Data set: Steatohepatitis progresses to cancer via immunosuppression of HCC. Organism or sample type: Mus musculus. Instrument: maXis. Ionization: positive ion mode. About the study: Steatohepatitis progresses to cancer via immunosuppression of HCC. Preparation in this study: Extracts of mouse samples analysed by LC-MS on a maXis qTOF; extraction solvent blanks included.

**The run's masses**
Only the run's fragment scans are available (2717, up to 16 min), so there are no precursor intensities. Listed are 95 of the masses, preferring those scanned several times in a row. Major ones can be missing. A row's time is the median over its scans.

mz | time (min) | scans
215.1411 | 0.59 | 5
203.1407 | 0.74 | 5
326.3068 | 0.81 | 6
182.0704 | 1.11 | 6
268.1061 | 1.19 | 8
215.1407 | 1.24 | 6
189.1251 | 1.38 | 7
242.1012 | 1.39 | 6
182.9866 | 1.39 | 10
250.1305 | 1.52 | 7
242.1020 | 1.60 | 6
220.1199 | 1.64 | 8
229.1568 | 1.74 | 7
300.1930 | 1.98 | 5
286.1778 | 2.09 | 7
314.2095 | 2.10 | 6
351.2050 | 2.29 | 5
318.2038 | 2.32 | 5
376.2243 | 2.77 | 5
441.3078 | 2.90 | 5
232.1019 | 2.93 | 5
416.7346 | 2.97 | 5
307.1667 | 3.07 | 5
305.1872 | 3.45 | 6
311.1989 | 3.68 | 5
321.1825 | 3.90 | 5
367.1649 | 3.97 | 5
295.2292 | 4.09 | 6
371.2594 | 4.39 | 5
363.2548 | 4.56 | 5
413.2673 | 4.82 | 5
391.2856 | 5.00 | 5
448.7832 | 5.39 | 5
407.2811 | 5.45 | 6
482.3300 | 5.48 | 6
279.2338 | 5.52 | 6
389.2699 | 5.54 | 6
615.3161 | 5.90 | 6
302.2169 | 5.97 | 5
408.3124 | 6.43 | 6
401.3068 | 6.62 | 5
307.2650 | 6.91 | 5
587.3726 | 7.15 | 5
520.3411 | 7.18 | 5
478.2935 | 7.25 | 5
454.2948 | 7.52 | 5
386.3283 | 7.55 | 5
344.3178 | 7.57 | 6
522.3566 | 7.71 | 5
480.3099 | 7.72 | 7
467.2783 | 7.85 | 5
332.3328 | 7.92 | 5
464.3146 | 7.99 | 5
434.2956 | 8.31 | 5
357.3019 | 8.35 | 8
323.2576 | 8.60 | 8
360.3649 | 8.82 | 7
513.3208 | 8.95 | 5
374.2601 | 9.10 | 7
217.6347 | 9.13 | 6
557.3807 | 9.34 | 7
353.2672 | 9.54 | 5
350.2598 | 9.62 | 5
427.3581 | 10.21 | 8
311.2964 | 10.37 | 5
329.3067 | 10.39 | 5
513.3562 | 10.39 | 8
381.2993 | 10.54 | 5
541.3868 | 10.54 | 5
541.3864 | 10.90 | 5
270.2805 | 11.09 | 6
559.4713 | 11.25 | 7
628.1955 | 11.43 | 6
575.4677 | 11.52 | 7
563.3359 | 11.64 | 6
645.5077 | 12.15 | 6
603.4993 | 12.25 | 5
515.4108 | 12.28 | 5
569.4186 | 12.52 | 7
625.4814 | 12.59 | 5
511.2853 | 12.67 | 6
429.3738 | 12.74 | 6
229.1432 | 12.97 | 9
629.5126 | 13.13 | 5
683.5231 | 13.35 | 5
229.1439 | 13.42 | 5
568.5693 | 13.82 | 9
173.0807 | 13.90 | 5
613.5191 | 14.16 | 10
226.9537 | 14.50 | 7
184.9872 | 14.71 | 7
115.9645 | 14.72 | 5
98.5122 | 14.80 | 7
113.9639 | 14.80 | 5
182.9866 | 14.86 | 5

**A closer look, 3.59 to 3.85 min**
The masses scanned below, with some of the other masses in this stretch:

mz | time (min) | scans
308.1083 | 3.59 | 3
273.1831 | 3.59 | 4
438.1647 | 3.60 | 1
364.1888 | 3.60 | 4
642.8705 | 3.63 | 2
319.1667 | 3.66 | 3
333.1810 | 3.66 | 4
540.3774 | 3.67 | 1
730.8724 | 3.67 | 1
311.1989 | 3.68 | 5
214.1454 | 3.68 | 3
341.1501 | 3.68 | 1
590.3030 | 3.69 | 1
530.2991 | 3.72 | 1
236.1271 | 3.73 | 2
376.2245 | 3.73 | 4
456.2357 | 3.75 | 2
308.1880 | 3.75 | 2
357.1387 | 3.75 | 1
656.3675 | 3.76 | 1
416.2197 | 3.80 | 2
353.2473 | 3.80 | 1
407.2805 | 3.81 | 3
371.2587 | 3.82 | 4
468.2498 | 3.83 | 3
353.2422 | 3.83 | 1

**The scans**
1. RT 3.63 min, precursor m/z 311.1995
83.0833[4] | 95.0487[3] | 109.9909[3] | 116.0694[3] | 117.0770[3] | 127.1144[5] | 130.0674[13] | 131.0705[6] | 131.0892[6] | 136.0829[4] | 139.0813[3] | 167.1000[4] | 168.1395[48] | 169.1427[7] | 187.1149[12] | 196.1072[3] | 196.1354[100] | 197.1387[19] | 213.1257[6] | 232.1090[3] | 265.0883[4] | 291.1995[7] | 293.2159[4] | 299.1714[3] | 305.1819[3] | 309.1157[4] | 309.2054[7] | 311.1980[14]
C16H27N2O4+; most likely C16H26N2O4 as [M+H]+. No structure assigned. This scan alone may not settle the call.
Annotated peaks: 168.1395 C10H18NO+; 196.1354 C11H18NO2+; 213.1257 C10H17N2O3+ (loss of C6H10O); 311.1980 precursor

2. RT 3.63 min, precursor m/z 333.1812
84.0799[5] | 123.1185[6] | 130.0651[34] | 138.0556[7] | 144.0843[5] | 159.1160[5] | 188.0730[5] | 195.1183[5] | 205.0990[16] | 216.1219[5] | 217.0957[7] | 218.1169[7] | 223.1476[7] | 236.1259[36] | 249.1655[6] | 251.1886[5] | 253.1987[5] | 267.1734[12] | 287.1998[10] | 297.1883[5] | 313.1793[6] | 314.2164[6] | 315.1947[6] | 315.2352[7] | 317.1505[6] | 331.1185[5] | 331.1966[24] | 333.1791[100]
Comes out with scan 1, and the two masses fit one molecule, C16H26N2O4, as [M+H]+ there and [M+Na]+ here. The ion is then C16H26N2NaO4+.
Annotated peaks: 84.0799 C5H10N+; 123.1185 C9H15+; 130.0651 C9H8N+; 138.0556 C7H8NO2+; 195.1183 C15H15+; 216.1219 C8H19NNaO4+; 217.0957 C10H14N2NaO2+; 236.1259 C11H19NNaO3+ (loss of C5H7NO); 267.1734 C14H23N2O3+ (loss of C2H3NaO); 317.1505 C15H22N2NaO4+ (loss of CH4); 333.1791 precursor

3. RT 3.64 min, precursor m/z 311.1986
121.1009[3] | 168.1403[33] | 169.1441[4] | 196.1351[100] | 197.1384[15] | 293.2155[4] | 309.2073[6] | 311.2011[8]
C16H27N2O4+; most likely C16H26N2O4 as [M+H]+. No structure assigned.
Annotated peaks: 168.1403 C10H18NO+; 196.1351 C11H18NO2+; 311.2011 precursor
Candidates for C16H26N2O4 [M+H]+, with the chance of each: CC(C)(C)CC(=O)N1CCCC1C(=O)N1CCC(C(=O)O)C1, p=0.13; CCCCCC(=O)N1CCCC1C(=O)N1CCCC1C(=O)O (in silico), p=0.06; not listed, p=0.81

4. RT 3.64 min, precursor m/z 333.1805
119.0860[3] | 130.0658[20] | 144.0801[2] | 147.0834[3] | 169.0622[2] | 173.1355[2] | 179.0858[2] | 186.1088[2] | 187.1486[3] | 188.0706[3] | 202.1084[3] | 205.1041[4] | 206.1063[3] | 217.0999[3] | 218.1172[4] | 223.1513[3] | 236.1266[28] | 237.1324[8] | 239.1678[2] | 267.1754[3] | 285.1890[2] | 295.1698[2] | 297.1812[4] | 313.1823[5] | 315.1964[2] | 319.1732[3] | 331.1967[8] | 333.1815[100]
Appears at about the same time as scan 1, and the two masses fit one molecule, C16H26N2O4, as [M+H]+ there and [M+Na]+ here. So this ion is probably C16H26N2NaO4+.
Annotated peaks: 119.0860 C9H11+; 130.0658 C9H8N+; 179.0858 C14H11+; 187.1486 C14H19+; 188.0706 C9H11NNaO2+; 202.1084 C9H16NO4+; 236.1266 C11H19NNaO3+ (loss of C5H7NO); 333.1815 precursor

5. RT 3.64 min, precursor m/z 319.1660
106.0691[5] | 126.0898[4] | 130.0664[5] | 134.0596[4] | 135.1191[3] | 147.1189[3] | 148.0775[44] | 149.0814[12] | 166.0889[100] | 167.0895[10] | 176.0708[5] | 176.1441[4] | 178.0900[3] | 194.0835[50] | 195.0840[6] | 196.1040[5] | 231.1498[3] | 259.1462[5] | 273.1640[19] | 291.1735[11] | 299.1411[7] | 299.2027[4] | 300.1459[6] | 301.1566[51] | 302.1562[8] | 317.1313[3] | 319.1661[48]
C17H23N2O4+; most likely C17H22N2O4 as [M+H]+. No structure assigned.
Annotated peaks: 130.0664 C9H8N+; 134.0596 C8H8NO+; 148.0775 C9H10NO+; 176.0708 C10H10NO2+; 176.1441 C12H18N+; 194.0835 C10H12NO3+; 259.1462 C15H19N2O2+ (loss of C2H4O2); 291.1735 C16H23N2O3+ (loss of CO); 301.1566 C17H21N2O3+ (loss of H2O); 319.1661 precursor

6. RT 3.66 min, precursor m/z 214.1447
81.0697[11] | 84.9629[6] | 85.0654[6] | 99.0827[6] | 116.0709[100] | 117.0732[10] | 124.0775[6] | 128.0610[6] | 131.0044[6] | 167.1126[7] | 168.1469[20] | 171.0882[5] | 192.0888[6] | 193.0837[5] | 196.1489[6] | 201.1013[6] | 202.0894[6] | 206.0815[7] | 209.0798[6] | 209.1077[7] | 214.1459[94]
C11H20NO3+; most likely C11H19NO3 as [M+H]+. No structure assigned.
Annotated peaks: 81.0697 C6H9+; 85.0654 C5H9O+; 116.0709 C5H10NO2+ (loss of C6H10O); 124.0775 C7H10NO+ (loss of C4H10O2); 214.1459 precursor

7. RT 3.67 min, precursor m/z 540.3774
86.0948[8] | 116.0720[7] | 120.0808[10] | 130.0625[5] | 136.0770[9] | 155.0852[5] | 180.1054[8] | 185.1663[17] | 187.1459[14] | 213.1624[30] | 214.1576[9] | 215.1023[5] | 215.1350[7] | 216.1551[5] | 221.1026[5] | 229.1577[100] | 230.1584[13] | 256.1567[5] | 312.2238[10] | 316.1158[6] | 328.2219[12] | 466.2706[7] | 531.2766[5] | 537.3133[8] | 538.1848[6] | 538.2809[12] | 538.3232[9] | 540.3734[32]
Ion formula probably C27H50N5O6+.
Annotated peaks: 116.0720 C5H10NO2+; 120.0808 C8H10N+; 130.0625 C4H8N3O2+; 136.0770 C8H10NO+; 155.0852 C12H11+; 185.1663 C10H21N2O+; 187.1459 C9H19N2O2+; 213.1624 C11H21N2O2+; 229.1577 C11H21N2O3+; 312.2238 C11H30N5O5+; 540.3734 precursor
Candidates for C27H49N5O6 [M+H]+, with the chance of each: CC(C)CC(NC(=O)C(N)C(C)C)C(=O)NC(C(=O)NC(CC(C)C)C(=O)N1CCCC1C(=O)O)C(C)C (in silico), p=0.05; CCC(C)C(NC(=O)C(CC(C)C)NC(=O)C(N)C(C)C)C(=O)NC(C(=O)N1CCCC1C(=O)O)C(C)C, p=0.05; CC(C)CC(NC(=O)C1CCCN1C(=O)C(NC(=O)C(CC(C)C)NC(=O)C(N)C(C)C)C(C)C)C(=O)O (in silico), p=0.03; not listed, p=0.87

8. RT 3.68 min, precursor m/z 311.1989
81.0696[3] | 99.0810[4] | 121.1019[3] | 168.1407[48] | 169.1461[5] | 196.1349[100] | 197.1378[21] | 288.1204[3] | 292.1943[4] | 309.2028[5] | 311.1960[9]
C16H27N2O4+; most likely C16H26N2O4 as [M+H]+. No structure assigned.
Annotated peaks: 168.1407 C10H18NO+; 196.1349 C11H18NO2+; 311.1960 precursor
Candidates for C16H26N2O4 [M+H]+, with the chance of each: CC(C)(C)CC(=O)N1CCCC1C(=O)N1CCC(C(=O)O)C1, p=0.13; CCCCCC(=O)N1CCCC1C(=O)N1CCCC1C(=O)O (in silico), p=0.06; not listed, p=0.81

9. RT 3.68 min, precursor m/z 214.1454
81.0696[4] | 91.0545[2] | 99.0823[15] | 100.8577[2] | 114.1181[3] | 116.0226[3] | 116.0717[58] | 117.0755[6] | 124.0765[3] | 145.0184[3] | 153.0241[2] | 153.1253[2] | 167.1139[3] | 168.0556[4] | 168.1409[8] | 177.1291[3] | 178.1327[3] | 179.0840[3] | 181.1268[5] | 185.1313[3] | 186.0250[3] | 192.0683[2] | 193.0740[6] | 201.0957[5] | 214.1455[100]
C11H20NO3+; most likely C11H19NO3 as [M+H]+. No structure assigned.
Annotated peaks: 81.0696 C6H9+; 99.0823 C6H11O+; 116.0717 C5H10NO2+ (loss of C6H10O); 124.0765 C7H10NO+ (loss of C4H10O2); 214.1455 precursor

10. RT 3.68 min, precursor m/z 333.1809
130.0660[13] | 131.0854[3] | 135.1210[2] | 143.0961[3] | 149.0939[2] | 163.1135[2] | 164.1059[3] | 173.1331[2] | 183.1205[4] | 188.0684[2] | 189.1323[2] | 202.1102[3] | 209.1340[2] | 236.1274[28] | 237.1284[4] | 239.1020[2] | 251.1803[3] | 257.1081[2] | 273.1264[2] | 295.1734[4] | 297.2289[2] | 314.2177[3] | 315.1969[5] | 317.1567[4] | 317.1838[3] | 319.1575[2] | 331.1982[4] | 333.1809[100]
Elutes with scan 1, and together they fit one molecule, C16H26N2O4, as [M+H]+ there and [M+Na]+ here. So this ion is probably C16H26N2NaO4+.
Annotated peaks: 130.0660 C9H8N+; 131.0854 C10H11+; 163.1135 C11H15O+; 164.1059 C8H15NNaO+; 173.1331 C13H17+; 188.0684 C9H11NNaO2+; 202.1102 C9H16NO4+; 333.1809 precursor

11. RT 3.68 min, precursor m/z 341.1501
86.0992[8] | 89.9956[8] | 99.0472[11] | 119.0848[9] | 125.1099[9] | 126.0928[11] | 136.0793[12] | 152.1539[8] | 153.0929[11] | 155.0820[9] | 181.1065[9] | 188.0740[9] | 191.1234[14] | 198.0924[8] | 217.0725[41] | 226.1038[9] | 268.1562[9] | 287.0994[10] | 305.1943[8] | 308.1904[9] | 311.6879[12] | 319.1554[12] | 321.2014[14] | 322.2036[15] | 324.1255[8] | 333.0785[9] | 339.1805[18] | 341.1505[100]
Comes out with scan 5, and the two masses fit one molecule, C17H22N2O4, as [M+H]+ there and [M+Na]+ here. The ion is then C17H22N2NaO4+.

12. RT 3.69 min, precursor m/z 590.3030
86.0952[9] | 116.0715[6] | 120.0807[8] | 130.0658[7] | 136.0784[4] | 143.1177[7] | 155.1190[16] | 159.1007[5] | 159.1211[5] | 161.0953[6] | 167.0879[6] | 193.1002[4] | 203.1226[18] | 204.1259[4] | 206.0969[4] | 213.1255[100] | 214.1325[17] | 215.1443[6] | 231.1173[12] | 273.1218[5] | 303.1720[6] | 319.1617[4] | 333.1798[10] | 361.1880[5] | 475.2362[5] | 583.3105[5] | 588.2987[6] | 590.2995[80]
C29H44N5O6S+; most likely C29H43N5O6S as [M+H]+. No structure assigned. This scan alone may not settle the call.
Annotated peaks: 116.0715 C5H10NO2+; 120.0807 C8H10N+; 130.0658 C9H8N+; 143.1177 C7H15N2O+; 155.1190 C8H15N2O+; 159.1211 C9H19S+; 167.0879 C13H11+; 203.1226 C9H19N2OS+; 213.1255 C10H17N2O3+; 215.1443 C15H19O+; 303.1720 C17H23N2O3+; 590.2995 precursor
Candidates for C29H43N5O6S [M+H]+, with the chance of each: CSCCC(NC(=O)C(N)C(C)C)C(=O)NC(Cc1ccccc1)C(=O)N1CCCC1C(=O)N1CCCC1C(=O)O (in silico), p=0.18; not listed, p=0.82

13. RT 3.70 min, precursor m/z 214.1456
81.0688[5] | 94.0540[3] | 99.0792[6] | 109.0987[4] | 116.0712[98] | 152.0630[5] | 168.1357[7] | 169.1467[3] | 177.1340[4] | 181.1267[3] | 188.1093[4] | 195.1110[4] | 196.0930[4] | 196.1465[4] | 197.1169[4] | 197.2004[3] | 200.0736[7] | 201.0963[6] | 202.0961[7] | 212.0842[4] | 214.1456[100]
C11H20NO3+; most likely C11H19NO3 as [M+H]+. No structure assigned. This scan alone may not settle the call.
Annotated peaks: 81.0688 C6H9+; 116.0712 C5H10NO2+ (loss of C6H10O); 197.1169 C11H17O3+ (loss of NH3); 214.1456 precursor

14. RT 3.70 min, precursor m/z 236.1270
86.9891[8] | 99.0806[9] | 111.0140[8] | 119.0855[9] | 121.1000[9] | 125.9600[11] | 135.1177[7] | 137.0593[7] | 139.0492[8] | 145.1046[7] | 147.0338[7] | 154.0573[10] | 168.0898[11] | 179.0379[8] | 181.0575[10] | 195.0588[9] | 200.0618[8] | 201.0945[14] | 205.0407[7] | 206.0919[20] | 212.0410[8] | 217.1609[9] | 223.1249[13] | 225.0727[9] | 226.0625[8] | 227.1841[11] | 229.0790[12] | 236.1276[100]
Comes out with scan 6, and the two masses fit one molecule, C11H19NO3, as [M+H]+ there and [M+Na]+ here. That would make the ion C11H19NNaO3+.

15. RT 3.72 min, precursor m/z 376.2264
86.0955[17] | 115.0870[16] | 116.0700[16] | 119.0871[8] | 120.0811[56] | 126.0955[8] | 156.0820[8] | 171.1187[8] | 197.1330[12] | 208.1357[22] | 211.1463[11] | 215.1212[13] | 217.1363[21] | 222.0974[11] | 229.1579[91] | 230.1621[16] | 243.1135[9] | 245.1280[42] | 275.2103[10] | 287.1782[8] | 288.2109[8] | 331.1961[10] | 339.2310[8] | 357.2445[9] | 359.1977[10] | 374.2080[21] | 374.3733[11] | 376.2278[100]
Ion formula probably C20H30N3O4+.
Annotated peaks: 86.0955 C5H12N+; 115.0870 C5H11N2O+; 116.0700 C5H10NO2+; 119.0871 C9H11+; 120.0811 C8H10N+; 156.0820 C11H10N+; 171.1187 C13H15+; 197.1330 C15H17+; 208.1357 C12H18NO2+; 211.1463 C11H19N2O2+; 217.1363 C13H17N2O+; 243.1135 C14H15N2O2+; 245.1280 C14H17N2O2+; 287.1782 C17H23N2O2+ (loss of C3H7NO2); 288.2109 C17H26N3O+ (loss of C3H4O3); 359.1977 C20H27N2O4+ (loss of NH3); 376.2278 precursor
Candidates for C20H29N3O4 [M+H]+, with the chance of each: Phe-Pro-Ile, CCC(C)C(NC(=O)C1CCCN1C(=O)C(N)Cc1ccccc1)C(=O)O, p=0.38; CC(C)C(NC(=O)C1CCN(C(=O)C(N)Cc2ccccc2)CC1)C(=O)O, p=0.05; not listed, p=0.57

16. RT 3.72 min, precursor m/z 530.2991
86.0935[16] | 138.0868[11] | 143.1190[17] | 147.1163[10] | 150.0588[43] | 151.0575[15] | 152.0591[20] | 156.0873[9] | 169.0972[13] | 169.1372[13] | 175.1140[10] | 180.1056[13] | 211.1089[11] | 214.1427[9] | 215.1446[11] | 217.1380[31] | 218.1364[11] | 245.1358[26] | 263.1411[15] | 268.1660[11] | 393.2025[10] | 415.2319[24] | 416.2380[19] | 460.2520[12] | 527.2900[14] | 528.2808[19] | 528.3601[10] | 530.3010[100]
C27H40N5O6+; most likely C27H39N5O6 as [M+H]+. No structure assigned. This scan alone may not settle the call.
Annotated peaks: 138.0868 C3H12N3O3+; 143.1190 C7H15N2O+; 147.1163 C11H15+; 169.0972 C8H13N2O2+; 175.1140 C12H15O+; 211.1089 C10H15N2O3+; 215.1446 C15H19O+; 245.1358 C19H17+; 263.1411 C14H19N2O3+; 268.1660 C13H22N3O3+; 393.2025 C20H29N2O6+; 416.2380 C26H30N3O2+; 530.3010 precursor
Candidates for C27H39N5O6 [M+H]+, with the chance of each: CCC(C)C(NC(=O)C1CCCN1C(=O)C(Cc1ccccc1)NC(=O)C1CCCN1C(=O)CN)C(=O)O, p=0.44; CC(C)CC(NC(=O)C1CCCN1C(=O)C(Cc1ccccc1)NC(=O)C1CCCN1C(=O)CN)C(=O)O, p=0.19; not listed, p=0.37

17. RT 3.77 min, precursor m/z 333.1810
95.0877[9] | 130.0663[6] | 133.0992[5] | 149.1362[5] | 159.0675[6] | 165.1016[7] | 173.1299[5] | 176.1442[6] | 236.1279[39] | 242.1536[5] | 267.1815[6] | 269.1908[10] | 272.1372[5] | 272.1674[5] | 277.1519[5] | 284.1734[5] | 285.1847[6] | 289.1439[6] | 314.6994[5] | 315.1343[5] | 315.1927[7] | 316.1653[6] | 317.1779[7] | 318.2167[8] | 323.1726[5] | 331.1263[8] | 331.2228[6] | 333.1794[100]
Appears at about the same time as scan 1, and the two masses fit one molecule, C16H26N2O4, as [M+H]+ there and [M+Na]+ here. The ion is then C16H26N2NaO4+.

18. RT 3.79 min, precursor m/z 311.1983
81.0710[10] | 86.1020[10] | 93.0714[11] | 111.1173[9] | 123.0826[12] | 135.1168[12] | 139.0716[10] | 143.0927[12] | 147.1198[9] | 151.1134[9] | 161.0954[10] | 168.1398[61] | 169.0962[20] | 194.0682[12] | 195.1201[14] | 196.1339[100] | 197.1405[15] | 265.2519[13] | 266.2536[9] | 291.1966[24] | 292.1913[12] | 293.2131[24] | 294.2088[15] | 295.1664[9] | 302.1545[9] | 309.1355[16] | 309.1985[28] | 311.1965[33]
C16H27N2O4+; most likely C16H26N2O4 as [M+H]+. No structure assigned. This scan alone may not settle the call.
Annotated peaks: 81.0710 C6H9+; 93.0714 C7H9+; 111.1173 C8H15+; 135.1168 C10H15+; 139.0716 C3H11N2O4+; 151.1134 C10H15O+; 168.1398 C10H18NO+; 196.1339 C11H18NO2+; 295.1664 C15H23N2O4+ (loss of CH4); 311.1965 precursor

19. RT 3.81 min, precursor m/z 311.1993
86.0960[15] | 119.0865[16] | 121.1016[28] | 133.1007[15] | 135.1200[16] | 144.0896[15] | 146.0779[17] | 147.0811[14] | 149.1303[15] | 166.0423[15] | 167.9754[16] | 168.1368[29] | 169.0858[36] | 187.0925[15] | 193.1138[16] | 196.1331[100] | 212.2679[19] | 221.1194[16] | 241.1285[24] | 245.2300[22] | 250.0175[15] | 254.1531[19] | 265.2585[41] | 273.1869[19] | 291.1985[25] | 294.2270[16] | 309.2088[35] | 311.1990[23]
Ion formula probably C16H27N2O4+. This scan alone may not settle the call.

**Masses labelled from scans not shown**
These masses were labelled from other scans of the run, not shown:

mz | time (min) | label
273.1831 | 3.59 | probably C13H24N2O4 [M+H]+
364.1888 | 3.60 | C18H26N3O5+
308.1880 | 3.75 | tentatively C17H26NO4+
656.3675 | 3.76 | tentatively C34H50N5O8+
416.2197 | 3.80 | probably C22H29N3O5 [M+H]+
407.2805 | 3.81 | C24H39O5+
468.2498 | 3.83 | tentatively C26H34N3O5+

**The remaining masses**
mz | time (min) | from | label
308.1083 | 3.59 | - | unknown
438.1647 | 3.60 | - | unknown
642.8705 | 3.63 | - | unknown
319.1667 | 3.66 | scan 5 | probably C17H22N2O4 [M+H]+
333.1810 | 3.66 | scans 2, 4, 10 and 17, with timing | probably [M+Na]+ of the molecule that gives 311.1989 (C16H26N2O4)
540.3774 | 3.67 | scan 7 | tentatively C27H50N5O6+
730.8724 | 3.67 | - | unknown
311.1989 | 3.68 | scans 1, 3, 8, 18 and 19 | probably C16H26N2O4 [M+H]+
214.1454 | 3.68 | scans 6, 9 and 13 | probably C11H19NO3 [M+H]+
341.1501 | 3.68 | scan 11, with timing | probably [M+Na]+ of the molecule that gives 319.1667 (C17H22N2O4)
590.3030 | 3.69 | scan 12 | probably C29H43N5O6S [M+H]+
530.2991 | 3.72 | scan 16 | probably C27H39N5O6 [M+H]+
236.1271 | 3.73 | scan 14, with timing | probably [M+Na]+ of the molecule that gives 214.1454 (C11H19NO3)
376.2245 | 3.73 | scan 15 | tentatively C20H30N3O4+
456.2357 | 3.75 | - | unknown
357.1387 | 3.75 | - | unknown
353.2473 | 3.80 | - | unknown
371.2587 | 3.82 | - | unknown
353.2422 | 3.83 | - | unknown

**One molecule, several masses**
- At 3.66 min, 2 masses probably come from one molecule, C17H22N2O4: 319.1667 [M+H]+ and 341.1501 [M+Na]+.
- At 3.68 min, 2 masses probably come from one molecule, C16H26N2O4: 311.1989 [M+H]+ and 333.1810 [M+Na]+.
- At 3.68 min, 2 masses probably come from one molecule, C11H19NO3: 214.1454 [M+H]+ and 236.1271 [M+Na]+.